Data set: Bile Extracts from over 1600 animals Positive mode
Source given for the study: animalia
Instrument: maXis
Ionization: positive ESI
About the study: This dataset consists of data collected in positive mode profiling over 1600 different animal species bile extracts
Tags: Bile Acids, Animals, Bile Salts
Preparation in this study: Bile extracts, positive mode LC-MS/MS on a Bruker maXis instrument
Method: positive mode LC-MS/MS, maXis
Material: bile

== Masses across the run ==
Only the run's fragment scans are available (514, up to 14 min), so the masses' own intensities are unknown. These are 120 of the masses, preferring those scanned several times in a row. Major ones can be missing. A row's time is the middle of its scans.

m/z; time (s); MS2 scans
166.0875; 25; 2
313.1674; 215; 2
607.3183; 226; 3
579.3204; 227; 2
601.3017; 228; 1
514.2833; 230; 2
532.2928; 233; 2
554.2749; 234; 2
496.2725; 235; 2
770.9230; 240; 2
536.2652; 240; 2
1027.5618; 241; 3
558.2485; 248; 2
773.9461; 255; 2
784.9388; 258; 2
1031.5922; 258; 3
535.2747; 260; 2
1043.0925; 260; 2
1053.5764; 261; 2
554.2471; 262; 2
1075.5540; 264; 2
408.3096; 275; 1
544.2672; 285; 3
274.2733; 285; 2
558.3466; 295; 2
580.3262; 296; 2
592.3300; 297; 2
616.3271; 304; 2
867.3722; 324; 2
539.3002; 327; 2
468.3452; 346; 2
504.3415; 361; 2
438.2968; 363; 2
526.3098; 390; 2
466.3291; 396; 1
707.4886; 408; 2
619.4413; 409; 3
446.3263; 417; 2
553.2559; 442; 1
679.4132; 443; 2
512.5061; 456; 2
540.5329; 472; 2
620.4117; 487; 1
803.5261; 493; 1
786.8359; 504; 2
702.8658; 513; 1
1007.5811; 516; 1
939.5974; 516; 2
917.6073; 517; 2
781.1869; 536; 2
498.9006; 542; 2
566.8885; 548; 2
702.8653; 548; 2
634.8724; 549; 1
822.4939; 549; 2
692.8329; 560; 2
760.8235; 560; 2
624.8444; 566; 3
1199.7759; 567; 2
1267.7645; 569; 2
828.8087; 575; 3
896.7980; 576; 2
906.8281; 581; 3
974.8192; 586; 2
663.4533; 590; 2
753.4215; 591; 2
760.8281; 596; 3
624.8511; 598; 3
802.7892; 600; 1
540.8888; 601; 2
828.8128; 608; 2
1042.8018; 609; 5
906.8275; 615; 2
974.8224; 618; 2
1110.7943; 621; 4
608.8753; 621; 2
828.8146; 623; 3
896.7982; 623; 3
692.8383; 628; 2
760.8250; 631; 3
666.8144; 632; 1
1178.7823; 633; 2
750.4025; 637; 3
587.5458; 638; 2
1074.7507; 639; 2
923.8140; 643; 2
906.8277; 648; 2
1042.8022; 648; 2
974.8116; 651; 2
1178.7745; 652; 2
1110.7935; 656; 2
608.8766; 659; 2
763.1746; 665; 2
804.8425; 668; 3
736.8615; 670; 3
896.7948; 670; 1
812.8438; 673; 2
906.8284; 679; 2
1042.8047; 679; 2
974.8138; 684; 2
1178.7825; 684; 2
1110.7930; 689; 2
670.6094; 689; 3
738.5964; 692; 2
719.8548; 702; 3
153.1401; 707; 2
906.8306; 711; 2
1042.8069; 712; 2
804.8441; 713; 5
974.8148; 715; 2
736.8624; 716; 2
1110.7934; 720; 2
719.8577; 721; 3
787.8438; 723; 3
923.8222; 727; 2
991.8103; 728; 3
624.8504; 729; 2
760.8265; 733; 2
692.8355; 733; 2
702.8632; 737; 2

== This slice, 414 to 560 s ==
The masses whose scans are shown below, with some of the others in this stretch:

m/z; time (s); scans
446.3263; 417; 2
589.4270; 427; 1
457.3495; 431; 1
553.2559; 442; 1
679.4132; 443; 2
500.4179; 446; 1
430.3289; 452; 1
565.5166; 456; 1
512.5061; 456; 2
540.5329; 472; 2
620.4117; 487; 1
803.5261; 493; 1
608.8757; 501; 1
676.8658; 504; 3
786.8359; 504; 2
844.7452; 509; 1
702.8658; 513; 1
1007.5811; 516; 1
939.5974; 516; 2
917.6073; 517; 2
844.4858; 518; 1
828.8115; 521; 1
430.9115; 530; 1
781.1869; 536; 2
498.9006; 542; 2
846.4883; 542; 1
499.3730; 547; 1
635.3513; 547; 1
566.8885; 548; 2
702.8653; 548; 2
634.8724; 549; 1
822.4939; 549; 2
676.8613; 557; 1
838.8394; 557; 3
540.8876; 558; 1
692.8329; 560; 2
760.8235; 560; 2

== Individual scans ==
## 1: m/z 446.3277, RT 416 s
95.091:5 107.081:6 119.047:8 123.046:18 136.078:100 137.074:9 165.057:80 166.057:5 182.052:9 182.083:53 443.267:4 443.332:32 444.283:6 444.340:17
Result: Ion formula probably C27H44NO4+. This scan alone may not settle the call. Much of the strong signal is not assigned to this ion.

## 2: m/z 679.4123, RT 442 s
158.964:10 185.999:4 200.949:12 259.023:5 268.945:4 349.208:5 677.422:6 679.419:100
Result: Ion formula probably C39H60NaO8+. This scan alone may not settle the call.

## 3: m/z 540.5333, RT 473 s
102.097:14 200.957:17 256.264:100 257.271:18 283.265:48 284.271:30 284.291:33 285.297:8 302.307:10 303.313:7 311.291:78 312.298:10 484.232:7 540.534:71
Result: Ion formula probably C34H70NO3+. This scan alone may not settle the call.
Annotated peaks: m/z 256.264 C16H34NO+ | m/z 283.265 C18H35O2+ | m/z 302.307 C18H40NO2+ | m/z 540.534 C34H70NO3+ precursor

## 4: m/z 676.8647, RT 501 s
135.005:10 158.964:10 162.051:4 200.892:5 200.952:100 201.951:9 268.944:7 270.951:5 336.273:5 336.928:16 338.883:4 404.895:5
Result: Reads as inorganic or metal-containing ion. This scan alone may not settle the call.

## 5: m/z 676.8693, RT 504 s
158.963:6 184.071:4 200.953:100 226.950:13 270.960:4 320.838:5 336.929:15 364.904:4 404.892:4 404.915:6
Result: Reads as inorganic or metal-containing ion.

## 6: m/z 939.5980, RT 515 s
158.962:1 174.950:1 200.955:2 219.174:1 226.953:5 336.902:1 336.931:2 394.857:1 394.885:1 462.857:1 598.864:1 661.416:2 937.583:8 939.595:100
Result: Ion formula probably C51H88O13P+. This scan alone may not settle the call.

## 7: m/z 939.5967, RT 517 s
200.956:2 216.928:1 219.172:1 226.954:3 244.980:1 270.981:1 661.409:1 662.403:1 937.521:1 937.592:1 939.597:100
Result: Ion formula probably C51H88O13P+. This scan alone may not settle the call.

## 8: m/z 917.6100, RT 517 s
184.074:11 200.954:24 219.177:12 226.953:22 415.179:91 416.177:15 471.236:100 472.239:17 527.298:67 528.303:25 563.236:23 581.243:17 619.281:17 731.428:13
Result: Ion formula probably C56H85O10+. This scan alone may not settle the call.

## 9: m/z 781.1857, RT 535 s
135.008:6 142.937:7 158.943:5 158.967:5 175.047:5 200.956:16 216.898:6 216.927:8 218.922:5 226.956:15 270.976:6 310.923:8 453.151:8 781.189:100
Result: Reads as siloxane background ion. This scan alone may not settle the call.

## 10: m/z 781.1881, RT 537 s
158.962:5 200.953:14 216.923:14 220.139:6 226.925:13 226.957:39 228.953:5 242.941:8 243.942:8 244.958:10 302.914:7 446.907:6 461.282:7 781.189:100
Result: Reads as siloxane background ion. This scan alone may not settle the call.

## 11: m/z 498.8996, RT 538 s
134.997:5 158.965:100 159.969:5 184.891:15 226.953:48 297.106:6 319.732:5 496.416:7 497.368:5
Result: Reads as salt cluster ion.

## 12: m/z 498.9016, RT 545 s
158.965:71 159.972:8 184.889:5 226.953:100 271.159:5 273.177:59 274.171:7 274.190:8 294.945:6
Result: Reads as salt cluster ion. This scan alone may not settle the call.

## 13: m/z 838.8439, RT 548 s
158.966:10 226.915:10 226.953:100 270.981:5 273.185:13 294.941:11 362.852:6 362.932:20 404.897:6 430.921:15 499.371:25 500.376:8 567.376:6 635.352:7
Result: Reads as salt cluster ion. This scan alone may not settle the call.

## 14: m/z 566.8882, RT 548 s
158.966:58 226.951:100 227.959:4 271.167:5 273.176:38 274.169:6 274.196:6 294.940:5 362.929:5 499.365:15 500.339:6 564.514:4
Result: Reads as salt cluster ion.

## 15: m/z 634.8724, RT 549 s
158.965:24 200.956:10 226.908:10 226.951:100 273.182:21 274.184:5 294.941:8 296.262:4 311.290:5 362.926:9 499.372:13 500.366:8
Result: Reads as salt cluster ion. This scan alone may not settle the call.

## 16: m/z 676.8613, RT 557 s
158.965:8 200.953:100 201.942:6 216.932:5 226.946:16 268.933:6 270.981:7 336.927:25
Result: Reads as inorganic or metal-containing ion.

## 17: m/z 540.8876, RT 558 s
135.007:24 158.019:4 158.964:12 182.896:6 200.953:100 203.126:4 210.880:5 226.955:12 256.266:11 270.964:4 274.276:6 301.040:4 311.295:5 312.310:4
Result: Reads as inorganic or metal-containing ion.

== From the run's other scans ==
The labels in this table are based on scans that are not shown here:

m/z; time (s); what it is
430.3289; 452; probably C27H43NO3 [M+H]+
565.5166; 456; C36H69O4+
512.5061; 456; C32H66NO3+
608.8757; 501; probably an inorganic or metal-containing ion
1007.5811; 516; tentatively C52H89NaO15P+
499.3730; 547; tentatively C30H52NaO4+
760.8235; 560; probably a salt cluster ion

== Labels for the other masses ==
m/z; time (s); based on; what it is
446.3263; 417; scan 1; tentatively C27H44NO4+ (the spectrum may be mixed)
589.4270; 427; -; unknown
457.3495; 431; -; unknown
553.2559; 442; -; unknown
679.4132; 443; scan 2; tentatively C39H60NaO8+
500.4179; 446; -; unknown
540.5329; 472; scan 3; tentatively C34H70NO3+
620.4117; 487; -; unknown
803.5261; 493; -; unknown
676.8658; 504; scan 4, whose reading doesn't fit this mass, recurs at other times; unknown (perhaps background, or a peak's tail)
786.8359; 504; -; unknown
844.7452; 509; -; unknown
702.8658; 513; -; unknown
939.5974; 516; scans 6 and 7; tentatively C51H88O13P+
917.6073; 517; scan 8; tentatively C56H85O10+
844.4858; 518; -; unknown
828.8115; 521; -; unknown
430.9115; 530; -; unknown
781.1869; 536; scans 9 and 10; probably a siloxane background ion
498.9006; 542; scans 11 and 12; probably a salt cluster ion
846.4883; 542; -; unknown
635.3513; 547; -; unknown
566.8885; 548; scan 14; probably a salt cluster ion
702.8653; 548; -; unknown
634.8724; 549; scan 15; probably a salt cluster ion
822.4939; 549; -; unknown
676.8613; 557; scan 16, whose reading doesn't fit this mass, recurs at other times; unknown (perhaps background, or a peak's tail)
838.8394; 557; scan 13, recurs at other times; probably a salt cluster ion (perhaps background, or a peak's tail)
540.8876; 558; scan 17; probably an inorganic or metal-containing ion
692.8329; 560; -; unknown